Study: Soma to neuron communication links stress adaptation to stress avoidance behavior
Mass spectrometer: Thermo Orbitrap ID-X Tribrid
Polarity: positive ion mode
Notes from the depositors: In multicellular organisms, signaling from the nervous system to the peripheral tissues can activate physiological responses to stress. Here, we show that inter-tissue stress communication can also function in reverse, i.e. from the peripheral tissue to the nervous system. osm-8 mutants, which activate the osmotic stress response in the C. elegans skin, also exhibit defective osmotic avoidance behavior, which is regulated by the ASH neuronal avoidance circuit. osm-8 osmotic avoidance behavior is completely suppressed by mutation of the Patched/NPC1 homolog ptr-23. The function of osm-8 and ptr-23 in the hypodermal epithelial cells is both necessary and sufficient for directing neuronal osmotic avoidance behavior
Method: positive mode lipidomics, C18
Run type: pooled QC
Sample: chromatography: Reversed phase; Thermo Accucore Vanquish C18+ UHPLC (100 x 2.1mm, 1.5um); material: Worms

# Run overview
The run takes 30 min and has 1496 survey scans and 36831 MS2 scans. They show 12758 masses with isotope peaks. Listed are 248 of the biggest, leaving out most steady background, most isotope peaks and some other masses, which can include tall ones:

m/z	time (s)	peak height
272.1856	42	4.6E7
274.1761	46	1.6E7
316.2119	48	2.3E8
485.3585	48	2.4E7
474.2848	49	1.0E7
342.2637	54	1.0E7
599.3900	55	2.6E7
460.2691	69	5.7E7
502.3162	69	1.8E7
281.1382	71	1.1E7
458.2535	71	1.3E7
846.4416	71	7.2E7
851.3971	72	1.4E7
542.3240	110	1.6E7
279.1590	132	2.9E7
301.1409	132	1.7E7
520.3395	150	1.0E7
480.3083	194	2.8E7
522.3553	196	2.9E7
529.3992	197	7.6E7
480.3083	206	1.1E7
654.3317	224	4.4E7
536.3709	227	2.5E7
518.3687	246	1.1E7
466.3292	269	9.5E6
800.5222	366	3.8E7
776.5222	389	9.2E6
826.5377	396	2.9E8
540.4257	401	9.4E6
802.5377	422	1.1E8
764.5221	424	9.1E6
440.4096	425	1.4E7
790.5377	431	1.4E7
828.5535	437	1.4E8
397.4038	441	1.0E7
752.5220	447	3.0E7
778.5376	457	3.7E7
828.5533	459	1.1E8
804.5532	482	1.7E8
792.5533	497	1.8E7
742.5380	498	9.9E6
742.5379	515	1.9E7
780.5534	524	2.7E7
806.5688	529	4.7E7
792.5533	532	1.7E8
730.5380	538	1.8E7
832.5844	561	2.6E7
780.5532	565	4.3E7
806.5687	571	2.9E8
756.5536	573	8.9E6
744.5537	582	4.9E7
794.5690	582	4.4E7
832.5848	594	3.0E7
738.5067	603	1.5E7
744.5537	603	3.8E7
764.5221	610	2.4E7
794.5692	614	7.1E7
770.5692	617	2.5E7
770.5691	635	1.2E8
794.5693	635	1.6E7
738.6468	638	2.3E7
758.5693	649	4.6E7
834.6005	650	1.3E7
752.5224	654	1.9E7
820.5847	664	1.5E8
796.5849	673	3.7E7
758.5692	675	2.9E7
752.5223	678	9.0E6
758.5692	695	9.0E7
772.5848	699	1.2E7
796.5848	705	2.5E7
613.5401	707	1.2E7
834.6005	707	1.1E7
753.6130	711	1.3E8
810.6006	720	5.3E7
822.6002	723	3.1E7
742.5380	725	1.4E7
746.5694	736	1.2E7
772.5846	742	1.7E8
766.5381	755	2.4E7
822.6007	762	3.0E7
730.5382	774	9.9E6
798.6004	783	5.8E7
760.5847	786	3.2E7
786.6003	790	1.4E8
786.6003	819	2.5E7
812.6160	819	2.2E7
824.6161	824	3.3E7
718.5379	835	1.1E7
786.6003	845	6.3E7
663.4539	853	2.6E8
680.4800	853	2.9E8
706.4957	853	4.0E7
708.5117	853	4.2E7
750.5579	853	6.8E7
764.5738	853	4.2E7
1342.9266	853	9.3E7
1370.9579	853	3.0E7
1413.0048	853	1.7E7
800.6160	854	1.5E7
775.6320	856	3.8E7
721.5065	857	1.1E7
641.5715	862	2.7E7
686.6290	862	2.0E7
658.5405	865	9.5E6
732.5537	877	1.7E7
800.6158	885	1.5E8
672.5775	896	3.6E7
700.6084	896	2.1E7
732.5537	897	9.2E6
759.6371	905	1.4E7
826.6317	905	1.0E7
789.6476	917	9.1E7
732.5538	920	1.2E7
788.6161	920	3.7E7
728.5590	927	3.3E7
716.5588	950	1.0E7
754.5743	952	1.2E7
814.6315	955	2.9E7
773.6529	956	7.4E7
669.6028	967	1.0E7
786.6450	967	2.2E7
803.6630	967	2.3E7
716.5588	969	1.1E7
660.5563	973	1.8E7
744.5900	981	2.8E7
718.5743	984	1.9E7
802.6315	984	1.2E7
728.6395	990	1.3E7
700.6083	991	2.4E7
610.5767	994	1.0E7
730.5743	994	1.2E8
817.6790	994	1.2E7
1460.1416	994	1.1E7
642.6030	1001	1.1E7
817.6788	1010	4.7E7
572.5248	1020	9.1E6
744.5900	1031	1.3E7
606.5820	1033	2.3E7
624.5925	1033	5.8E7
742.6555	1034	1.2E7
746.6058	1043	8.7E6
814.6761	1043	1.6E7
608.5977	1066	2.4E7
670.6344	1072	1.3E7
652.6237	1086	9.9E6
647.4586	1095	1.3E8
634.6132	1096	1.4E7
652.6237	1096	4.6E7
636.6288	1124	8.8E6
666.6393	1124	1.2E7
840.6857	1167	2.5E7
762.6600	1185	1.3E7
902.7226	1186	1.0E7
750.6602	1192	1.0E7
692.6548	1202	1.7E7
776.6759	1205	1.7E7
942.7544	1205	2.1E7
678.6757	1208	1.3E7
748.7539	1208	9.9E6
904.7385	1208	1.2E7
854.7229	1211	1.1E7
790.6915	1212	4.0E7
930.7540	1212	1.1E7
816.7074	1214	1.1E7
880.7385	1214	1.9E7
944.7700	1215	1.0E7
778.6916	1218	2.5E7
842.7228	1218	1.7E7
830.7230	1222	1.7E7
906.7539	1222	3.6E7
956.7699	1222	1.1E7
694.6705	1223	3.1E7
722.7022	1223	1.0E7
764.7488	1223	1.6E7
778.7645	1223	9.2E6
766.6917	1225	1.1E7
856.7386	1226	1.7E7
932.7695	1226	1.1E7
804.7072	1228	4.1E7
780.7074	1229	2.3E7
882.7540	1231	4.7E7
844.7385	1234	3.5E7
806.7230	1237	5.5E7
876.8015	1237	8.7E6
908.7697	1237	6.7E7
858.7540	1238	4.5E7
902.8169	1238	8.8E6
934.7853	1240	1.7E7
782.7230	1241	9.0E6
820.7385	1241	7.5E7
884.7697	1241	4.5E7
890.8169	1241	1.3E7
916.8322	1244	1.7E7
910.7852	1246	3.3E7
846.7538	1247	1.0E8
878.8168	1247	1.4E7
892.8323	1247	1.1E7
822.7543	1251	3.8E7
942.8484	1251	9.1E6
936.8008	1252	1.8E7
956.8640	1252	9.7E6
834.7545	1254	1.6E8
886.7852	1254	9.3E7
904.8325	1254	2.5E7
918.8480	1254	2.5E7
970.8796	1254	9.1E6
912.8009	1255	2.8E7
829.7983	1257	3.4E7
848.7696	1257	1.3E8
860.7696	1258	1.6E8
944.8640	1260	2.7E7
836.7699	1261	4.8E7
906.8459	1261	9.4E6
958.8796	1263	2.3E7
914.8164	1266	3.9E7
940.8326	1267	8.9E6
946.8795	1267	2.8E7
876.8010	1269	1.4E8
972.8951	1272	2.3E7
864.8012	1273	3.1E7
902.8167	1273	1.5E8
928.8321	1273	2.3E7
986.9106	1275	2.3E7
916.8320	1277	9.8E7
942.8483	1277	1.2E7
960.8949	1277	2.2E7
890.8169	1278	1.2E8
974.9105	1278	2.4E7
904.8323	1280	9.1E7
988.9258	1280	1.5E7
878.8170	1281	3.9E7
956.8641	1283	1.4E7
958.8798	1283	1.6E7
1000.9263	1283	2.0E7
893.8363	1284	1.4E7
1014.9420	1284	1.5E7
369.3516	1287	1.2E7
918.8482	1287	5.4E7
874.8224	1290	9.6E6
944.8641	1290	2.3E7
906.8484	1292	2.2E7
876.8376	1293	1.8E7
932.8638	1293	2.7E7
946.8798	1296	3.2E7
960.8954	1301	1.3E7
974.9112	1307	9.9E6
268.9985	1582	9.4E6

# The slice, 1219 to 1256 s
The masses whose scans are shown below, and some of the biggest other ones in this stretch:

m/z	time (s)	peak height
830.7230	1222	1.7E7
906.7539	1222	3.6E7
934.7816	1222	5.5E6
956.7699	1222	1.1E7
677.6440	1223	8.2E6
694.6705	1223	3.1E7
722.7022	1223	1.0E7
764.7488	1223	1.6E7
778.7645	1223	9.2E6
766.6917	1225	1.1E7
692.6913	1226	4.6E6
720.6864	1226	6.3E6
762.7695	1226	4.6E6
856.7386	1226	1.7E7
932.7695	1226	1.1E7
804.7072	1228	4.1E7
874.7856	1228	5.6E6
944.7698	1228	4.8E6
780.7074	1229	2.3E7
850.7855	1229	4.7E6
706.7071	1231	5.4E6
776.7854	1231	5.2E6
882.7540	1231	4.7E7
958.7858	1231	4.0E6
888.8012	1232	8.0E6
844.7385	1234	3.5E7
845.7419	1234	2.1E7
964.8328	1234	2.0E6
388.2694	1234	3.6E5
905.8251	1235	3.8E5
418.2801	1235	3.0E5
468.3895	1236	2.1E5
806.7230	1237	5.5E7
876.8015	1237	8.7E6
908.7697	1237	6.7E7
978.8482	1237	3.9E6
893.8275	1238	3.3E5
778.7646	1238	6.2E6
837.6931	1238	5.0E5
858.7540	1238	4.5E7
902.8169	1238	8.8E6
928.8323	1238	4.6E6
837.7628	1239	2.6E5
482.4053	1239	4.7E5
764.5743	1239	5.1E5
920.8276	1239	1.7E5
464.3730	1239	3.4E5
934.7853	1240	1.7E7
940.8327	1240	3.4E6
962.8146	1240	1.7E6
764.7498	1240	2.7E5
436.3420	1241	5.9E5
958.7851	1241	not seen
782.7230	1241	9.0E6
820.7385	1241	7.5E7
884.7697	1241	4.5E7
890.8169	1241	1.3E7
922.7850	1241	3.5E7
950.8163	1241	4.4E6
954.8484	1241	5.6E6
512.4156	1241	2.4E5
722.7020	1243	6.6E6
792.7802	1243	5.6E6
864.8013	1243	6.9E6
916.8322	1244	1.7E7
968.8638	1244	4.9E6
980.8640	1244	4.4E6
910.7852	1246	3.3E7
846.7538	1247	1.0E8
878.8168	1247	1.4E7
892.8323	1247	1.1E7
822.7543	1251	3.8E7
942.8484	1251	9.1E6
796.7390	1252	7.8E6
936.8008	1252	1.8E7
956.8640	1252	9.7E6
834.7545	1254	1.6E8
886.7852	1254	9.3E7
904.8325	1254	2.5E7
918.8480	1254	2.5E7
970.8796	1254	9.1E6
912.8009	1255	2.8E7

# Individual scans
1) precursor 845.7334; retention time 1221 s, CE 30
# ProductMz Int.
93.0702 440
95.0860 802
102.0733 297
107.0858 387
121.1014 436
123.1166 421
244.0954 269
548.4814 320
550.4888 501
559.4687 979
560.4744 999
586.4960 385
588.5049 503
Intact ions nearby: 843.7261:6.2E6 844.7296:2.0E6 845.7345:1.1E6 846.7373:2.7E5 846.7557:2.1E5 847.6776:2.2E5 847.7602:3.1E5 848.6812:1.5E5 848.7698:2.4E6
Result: Composition C52H97N2O6+; not identified further. This ion alone may not settle the call. Estimated probability 0.95.
Fragment ions:
- 93.0702 C7H9+
- 95.0860 C7H11+
- 107.0858 C8H11+
- 121.1014 C9H13+
- 123.1166 C9H15+
- 559.4687 C31H63N2O6+
- 586.4960 C38H66O4+•

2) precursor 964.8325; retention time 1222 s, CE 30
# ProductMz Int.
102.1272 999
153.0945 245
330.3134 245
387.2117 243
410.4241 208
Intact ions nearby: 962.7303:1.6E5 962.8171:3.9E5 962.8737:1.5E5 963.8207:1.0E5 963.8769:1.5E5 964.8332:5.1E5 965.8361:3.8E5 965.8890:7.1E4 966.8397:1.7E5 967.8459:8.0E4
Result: Composition C62H110NO6+; not identified further. Estimated probability 0.91.
Fragment ions:
- 102.1272 C6H16N+

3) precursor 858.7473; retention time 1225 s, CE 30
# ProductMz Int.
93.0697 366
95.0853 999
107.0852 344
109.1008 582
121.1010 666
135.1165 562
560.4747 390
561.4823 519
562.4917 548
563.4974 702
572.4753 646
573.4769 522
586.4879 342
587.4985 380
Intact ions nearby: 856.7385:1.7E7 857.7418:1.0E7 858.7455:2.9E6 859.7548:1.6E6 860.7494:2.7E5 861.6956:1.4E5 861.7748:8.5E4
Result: Low-mass fragments fit 135.1165 C10H15+, 121.1010 C9H13+, 109.1008 C8H13+, 107.0852 C8H11+, 95.0853 C7H11+, 93.0697 C7H9+.

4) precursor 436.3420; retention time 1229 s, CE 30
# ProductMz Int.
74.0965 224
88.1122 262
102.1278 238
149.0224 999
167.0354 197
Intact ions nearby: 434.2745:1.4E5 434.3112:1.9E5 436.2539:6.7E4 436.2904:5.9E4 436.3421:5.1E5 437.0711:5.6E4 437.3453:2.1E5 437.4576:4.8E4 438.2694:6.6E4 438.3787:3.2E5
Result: Composition C26H46NO4+; not identified further. Estimated probability 0.92.
Fragment ions:
- 74.0965 C4H12N+
- 88.1122 C5H14N+
- 102.1278 C6H16N+
- 149.0224 C8H5O3+

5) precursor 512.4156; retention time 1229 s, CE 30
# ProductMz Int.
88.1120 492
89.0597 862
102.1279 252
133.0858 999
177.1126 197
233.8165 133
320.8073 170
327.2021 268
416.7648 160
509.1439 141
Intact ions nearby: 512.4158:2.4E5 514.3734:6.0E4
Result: Composition C26H58NO8+; not identified further. Estimated probability 0.99. Class: Organooxygen compounds.
Fragment ions:
- 89.0597 C4H9O2+
- 133.0858 C6H13O3+
- 177.1126 C8H17O4+

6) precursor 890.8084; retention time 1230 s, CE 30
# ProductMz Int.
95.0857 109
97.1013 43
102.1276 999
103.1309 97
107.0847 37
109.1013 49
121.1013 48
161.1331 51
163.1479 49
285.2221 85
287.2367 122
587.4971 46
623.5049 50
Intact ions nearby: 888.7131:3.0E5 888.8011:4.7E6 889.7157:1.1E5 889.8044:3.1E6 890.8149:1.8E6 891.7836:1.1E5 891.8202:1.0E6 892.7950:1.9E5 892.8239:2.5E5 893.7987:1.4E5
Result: Best ion formula, uncertain: C56H106NO6+. The selected precursor is its M+2 isotope peak. Estimated probability 0.82.

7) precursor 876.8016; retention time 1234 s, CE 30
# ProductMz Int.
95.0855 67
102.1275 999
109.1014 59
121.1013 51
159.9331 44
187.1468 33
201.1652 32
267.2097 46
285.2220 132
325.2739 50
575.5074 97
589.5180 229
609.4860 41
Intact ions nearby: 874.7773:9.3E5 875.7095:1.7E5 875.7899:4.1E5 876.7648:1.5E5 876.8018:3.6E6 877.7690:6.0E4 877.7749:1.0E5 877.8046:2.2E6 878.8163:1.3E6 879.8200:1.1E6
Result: Composition C55H106NO6+; not identified further. Estimated probability 0.96. Class: Glycerolipids.
Fragment ions:
- 95.0855 C7H11+
- 109.1014 C8H13+
- 121.1013 C9H13+
- 267.2097 C20H27+
- 325.2739 C20H37O3+
- 589.5180 C38H69O4+

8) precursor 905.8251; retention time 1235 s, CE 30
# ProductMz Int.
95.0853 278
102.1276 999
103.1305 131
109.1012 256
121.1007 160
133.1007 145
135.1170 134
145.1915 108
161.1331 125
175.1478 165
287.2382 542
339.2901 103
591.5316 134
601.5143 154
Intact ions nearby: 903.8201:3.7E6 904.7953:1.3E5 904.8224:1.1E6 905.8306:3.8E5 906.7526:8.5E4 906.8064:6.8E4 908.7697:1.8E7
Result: Composition C56H109N2O6+; not identified further. This ion alone may not settle the call. Estimated probability 0.91.
Fragment ions:
- 95.0853 C7H11+
- 102.1276 C6H16N+
- 109.1012 C8H13+
- 121.1007 C9H13+
- 133.1007 C10H13+
- 135.1170 C10H15+
- 161.1331 C12H17+
- 175.1478 C13H19+
- 601.5143 C34H69N2O6+

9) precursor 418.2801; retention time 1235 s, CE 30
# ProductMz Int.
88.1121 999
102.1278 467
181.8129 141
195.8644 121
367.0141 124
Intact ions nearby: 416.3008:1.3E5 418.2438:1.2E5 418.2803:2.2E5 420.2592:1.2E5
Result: Best ion formula, uncertain: C21H40NO7+. This ion alone may not settle the call. Estimated probability 0.72.
Fragment ions:
- 88.1121 C5H14N+
- 102.1278 C6H16N+

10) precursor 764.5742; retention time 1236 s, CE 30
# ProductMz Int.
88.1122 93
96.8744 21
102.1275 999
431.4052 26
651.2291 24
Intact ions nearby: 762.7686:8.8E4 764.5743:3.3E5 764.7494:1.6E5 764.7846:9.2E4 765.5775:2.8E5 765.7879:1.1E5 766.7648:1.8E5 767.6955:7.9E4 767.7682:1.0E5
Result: Low-mass fragments fit 102.1275 C6H16N+, 88.1122 C5H14N+.

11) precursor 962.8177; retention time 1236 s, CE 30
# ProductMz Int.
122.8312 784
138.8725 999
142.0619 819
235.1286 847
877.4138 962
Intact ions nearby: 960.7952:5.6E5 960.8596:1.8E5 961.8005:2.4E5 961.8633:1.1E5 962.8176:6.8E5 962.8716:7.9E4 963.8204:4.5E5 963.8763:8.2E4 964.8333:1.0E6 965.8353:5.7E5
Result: Best ion formula, uncertain: C62H108NO6+. A better scan would help confirm this. Some main peaks are unassigned, so the spectrum may be mixed.

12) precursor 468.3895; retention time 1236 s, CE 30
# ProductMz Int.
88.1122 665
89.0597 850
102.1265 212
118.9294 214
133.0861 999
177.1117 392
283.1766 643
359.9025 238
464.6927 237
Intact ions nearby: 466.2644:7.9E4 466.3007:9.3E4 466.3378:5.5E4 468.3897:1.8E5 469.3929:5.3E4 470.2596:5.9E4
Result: Best ion formula, uncertain: C24H54NO7+. Estimated probability 0.77. Class: Organooxygen compounds.

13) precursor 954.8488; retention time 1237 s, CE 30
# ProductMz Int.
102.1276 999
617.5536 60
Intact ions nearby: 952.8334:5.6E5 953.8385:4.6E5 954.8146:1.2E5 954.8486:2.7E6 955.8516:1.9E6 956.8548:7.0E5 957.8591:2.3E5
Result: Best ion formula, uncertain: C61H112NO6+. Estimated probability 0.75. Class: Glycerolipids.

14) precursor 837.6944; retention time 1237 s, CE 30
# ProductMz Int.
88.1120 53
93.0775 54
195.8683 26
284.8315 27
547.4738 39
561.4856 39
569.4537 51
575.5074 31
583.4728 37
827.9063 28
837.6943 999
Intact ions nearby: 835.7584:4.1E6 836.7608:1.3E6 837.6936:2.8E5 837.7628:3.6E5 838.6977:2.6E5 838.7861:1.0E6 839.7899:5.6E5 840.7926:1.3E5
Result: Best ion formula, uncertain: C52H94NaO6+. The spectrum may be mixed.

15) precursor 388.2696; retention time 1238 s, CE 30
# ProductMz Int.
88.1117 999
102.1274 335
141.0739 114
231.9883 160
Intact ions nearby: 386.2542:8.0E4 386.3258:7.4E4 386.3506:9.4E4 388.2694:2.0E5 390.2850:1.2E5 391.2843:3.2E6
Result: Best ion formula, uncertain: C20H38NO6+. A better scan would help confirm this. Estimated probability 0.88.
Fragment ions:
- 88.1117 C5H14N+
- 102.1274 C6H16N+

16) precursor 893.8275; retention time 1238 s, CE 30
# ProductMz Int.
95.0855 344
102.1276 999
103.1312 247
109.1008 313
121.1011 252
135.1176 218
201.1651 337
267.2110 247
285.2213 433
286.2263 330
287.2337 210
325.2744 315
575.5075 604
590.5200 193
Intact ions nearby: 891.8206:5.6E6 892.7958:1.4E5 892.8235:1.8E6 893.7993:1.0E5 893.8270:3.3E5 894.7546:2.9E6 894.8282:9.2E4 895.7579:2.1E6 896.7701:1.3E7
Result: Composition C55H109N2O6+; not identified further. This ion alone may not settle the call. Estimated probability 0.97.
Fragment ions:
- 95.0855 C7H11+
- 102.1276 C6H16N+
- 109.1008 C8H13+
- 121.1011 C9H13+
- 267.2110 C20H27+
- 285.2213 C20H29O+

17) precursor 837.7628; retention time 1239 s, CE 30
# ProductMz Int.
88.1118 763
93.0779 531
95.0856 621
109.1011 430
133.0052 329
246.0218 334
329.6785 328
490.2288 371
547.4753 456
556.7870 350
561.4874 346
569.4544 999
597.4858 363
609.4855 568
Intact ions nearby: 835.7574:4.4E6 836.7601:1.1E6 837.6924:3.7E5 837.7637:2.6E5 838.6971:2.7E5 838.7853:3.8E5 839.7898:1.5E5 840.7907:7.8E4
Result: Best ion formula, uncertain: C51H101N2O6+. This ion alone may not settle the call. The spectrum may be mixed.

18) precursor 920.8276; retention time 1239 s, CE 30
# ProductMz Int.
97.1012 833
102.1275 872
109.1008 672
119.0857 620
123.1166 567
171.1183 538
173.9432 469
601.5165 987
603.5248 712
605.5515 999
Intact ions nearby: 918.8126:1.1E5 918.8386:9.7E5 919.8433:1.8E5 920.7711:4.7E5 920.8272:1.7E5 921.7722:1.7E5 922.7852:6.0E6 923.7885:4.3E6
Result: Best ion formula, uncertain: C57H110NO7+. A better scan would help confirm this. The spectrum may be mixed.

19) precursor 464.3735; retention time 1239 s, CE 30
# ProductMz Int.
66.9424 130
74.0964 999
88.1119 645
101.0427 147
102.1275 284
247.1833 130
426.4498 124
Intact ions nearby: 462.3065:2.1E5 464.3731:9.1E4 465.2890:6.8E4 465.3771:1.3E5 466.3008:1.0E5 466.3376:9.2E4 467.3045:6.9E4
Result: Low-mass fragments fit 102.1275 C6H16N+, 88.1119 C5H14N+, 74.0964 C4H12N+.

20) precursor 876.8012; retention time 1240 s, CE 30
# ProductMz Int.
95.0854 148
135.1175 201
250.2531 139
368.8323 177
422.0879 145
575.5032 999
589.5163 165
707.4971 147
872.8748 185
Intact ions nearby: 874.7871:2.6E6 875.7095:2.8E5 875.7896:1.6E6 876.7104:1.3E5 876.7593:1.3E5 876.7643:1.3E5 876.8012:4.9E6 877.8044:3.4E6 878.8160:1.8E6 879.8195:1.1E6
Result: C55H106NO6+; most likely C55H102O6 as [M+NH4]+. No structure assigned. Estimated probability 0.76. Class: Glycerolipids.
Fragment ions:
- 95.0854 C7H11+
- 135.1175 C10H15+
- 250.2531 C17H32N+
- 575.5032 C37H67O4+

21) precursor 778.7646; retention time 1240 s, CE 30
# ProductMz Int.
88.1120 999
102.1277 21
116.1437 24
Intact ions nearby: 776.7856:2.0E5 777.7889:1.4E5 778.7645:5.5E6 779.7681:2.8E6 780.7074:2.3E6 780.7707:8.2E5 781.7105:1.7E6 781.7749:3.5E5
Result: Best ion formula, uncertain: C50H100NO4+. A better scan would help confirm this. Estimated probability 0.70.

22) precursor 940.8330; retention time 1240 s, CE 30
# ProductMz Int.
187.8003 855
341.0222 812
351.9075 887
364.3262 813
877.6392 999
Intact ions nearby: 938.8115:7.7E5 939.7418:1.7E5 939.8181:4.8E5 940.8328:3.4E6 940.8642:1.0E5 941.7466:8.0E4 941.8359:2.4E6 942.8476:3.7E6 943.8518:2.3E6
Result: Best ion formula, uncertain: C60H110NO6+.

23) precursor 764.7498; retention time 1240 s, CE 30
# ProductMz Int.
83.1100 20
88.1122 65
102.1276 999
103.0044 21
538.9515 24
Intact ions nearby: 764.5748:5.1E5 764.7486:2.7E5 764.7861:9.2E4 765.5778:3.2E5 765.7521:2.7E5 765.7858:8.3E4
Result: Best ion formula, uncertain: C49H98NO4+. A better scan would help confirm this. Estimated probability 0.70. The spectrum may be mixed.

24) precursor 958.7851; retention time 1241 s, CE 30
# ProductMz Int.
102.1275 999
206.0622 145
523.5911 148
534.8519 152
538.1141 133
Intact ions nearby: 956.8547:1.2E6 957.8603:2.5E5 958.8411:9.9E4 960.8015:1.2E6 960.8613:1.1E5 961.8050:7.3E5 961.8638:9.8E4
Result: Best ion formula, uncertain: C62H104NO6+. Estimated probability 0.62.

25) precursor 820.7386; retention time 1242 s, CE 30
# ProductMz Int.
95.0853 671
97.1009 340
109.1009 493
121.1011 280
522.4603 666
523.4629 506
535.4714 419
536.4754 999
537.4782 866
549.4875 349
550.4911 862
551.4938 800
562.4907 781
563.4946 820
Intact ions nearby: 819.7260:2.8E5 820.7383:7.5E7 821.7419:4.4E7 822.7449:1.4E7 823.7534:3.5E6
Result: Level 3: TG 48:2 | C51H94O6 | [M+NH4]+.
Fragment ions:
- 95.0853 C7H11+
- 97.1009 C7H13+
- 109.1009 C8H13+
- 121.1011 C9H13+
- 535.4714 C34H63O4+
- 549.4875 C35H65O4+

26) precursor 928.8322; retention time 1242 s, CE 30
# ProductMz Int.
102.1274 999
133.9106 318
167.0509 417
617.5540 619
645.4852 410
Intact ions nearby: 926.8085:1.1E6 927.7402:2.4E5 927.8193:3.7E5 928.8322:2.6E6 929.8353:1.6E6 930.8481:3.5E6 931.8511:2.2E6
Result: Best ion formula, uncertain: C59H110NO6+.

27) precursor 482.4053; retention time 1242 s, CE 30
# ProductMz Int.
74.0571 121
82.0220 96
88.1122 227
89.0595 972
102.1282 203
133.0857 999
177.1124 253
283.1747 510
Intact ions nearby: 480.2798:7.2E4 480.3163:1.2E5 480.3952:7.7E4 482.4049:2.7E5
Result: Composition C25H56NO7+; not identified further. Estimated probability 0.98. Class: Organooxygen compounds.
Fragment ions:
- 283.1747 C12H27O7+

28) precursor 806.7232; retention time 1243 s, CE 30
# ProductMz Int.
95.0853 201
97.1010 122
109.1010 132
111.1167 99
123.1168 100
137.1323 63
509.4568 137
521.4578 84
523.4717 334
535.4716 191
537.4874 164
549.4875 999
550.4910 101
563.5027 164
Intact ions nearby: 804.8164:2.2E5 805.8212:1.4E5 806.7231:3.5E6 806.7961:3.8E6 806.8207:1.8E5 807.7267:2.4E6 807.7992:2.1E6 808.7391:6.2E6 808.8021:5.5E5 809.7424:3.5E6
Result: C50H96NO6+; most likely C50H92O6 as [M+NH4]+. No structure assigned. Estimated probability 1.00. Class: Glycerolipids.
Fragment ions:
- 95.0853 C7H11+
- 97.1010 C7H13+
- 109.1010 C8H13+
- 111.1167 C8H15+
- 123.1168 C9H15+
- 137.1323 C10H17+
- 509.4568 C32H61O4+
- 523.4717 C33H63O4+
- 535.4716 C34H63O4+
- 537.4874 C34H65O4+
- 549.4875 C35H65O4+
- 563.5027 C36H67O4+

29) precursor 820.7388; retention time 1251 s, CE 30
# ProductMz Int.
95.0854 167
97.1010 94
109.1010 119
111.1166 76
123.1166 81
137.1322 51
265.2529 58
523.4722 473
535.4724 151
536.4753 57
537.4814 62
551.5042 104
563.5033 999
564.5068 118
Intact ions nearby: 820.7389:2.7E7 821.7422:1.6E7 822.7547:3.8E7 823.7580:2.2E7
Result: Best ion formula, uncertain: C51H98NO6+.
Fragment ions:
- 95.0854 C7H11+
- 97.1010 C7H13+
- 109.1010 C8H13+
- 111.1166 C8H15+
- 123.1166 C9H15+
- 137.1322 C10H17+
- 265.2529 C18H33O+
- 523.4722 C33H63O4+
- 535.4724 C34H63O4+
- 551.5042 C35H67O4+
- 563.5033 C36H67O4+

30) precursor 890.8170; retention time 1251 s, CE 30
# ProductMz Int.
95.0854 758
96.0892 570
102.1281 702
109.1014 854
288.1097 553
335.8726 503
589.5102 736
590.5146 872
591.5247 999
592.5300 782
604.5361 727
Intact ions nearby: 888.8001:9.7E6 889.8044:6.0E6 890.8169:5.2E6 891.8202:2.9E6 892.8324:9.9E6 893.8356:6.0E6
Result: Composition C56H108NO6+; not identified further.

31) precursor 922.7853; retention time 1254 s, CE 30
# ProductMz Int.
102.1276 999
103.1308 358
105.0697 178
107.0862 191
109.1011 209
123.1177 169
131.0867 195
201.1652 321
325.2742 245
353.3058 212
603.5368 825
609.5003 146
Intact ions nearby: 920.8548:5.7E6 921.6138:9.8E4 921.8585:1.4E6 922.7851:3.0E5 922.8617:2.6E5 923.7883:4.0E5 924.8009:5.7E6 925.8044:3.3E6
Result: Best ion formula, uncertain: C59H104NO6+. Estimated probability 0.86.
Fragment ions:
- 105.0697 C8H9+
- 107.0862 C8H11+
- 109.1011 C8H13+
- 603.5368 C42H69NO+•

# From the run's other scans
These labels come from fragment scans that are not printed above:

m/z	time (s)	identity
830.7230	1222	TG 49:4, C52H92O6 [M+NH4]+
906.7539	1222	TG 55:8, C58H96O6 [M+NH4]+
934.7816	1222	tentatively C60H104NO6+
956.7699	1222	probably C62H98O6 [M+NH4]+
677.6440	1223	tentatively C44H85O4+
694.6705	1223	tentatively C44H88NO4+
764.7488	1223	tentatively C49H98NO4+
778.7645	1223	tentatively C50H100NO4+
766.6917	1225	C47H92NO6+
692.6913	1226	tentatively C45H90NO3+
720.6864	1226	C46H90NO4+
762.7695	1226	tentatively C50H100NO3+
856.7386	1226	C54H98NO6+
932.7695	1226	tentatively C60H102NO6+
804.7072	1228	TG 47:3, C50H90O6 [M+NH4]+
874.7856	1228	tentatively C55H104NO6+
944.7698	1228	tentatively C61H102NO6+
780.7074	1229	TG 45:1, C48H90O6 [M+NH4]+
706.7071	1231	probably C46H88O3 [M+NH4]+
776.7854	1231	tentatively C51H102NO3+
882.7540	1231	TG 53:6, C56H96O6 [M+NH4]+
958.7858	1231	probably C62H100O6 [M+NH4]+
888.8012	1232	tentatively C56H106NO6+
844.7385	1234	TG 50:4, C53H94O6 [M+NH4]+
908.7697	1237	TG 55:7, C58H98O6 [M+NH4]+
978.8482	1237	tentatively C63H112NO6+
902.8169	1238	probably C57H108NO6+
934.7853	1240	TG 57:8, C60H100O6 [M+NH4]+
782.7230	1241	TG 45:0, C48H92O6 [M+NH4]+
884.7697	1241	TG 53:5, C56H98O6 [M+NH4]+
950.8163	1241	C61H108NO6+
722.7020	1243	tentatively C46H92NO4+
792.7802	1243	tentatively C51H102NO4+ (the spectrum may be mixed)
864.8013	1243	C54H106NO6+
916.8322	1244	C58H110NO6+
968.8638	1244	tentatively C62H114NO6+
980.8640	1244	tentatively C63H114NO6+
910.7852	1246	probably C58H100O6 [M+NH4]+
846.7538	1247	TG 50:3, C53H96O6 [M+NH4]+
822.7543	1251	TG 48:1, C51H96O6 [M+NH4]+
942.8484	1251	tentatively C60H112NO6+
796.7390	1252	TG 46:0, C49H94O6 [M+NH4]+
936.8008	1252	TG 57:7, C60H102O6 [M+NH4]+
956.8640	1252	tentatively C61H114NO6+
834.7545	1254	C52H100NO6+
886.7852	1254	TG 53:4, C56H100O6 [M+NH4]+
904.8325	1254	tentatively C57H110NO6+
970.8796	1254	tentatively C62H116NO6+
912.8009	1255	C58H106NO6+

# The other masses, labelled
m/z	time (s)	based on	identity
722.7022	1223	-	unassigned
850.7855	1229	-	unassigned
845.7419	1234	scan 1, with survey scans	probably an isotope peak of 844.7385, and not the ion that its scan alone suggests
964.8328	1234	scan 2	C62H110NO6+
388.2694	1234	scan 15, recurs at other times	tentatively C20H38NO6+ (perhaps background, or a peak's tail)
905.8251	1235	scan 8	probably C56H109N2O6+
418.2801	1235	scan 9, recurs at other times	tentatively C21H40NO7+ (perhaps background, or a peak's tail)
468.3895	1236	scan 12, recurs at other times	tentatively C24H54NO7+ (perhaps background, or a peak's tail)
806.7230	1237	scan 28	probably C50H92O6 [M+NH4]+
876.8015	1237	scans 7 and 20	probably C55H102O6 [M+NH4]+
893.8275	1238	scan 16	probably C55H109N2O6+
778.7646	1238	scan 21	tentatively C50H100NO4+
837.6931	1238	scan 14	tentatively C52H94NaO6+ (the spectrum may be mixed)
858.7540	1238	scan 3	unassigned
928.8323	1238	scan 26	tentatively C59H110NO6+
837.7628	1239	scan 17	tentatively C51H101N2O6+ (the spectrum may be mixed)
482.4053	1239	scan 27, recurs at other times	C25H56NO7+ (perhaps background, or a peak's tail)
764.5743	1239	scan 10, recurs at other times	unassigned (perhaps background, or a peak's tail)
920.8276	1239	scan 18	tentatively C57H110NO7+ (the spectrum may be mixed)
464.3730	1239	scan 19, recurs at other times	unassigned (perhaps background, or a peak's tail)
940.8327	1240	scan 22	tentatively C60H110NO6+
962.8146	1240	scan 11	tentatively C62H108NO6+ (the spectrum may be mixed)
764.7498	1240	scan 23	tentatively C49H98NO4+ (the spectrum may be mixed)
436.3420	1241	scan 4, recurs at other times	C26H46NO4+ (perhaps background, or a peak's tail)
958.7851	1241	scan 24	tentatively C62H104NO6+ (not in the survey scan, so doubtful)
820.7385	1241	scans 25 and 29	TG 48:2, C51H94O6 [M+NH4]+
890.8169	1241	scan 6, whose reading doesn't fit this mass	unassigned
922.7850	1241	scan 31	tentatively C59H104NO6+
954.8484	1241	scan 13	tentatively C61H112NO6+
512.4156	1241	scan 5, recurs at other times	C26H58NO8+ (perhaps background, or a peak's tail)
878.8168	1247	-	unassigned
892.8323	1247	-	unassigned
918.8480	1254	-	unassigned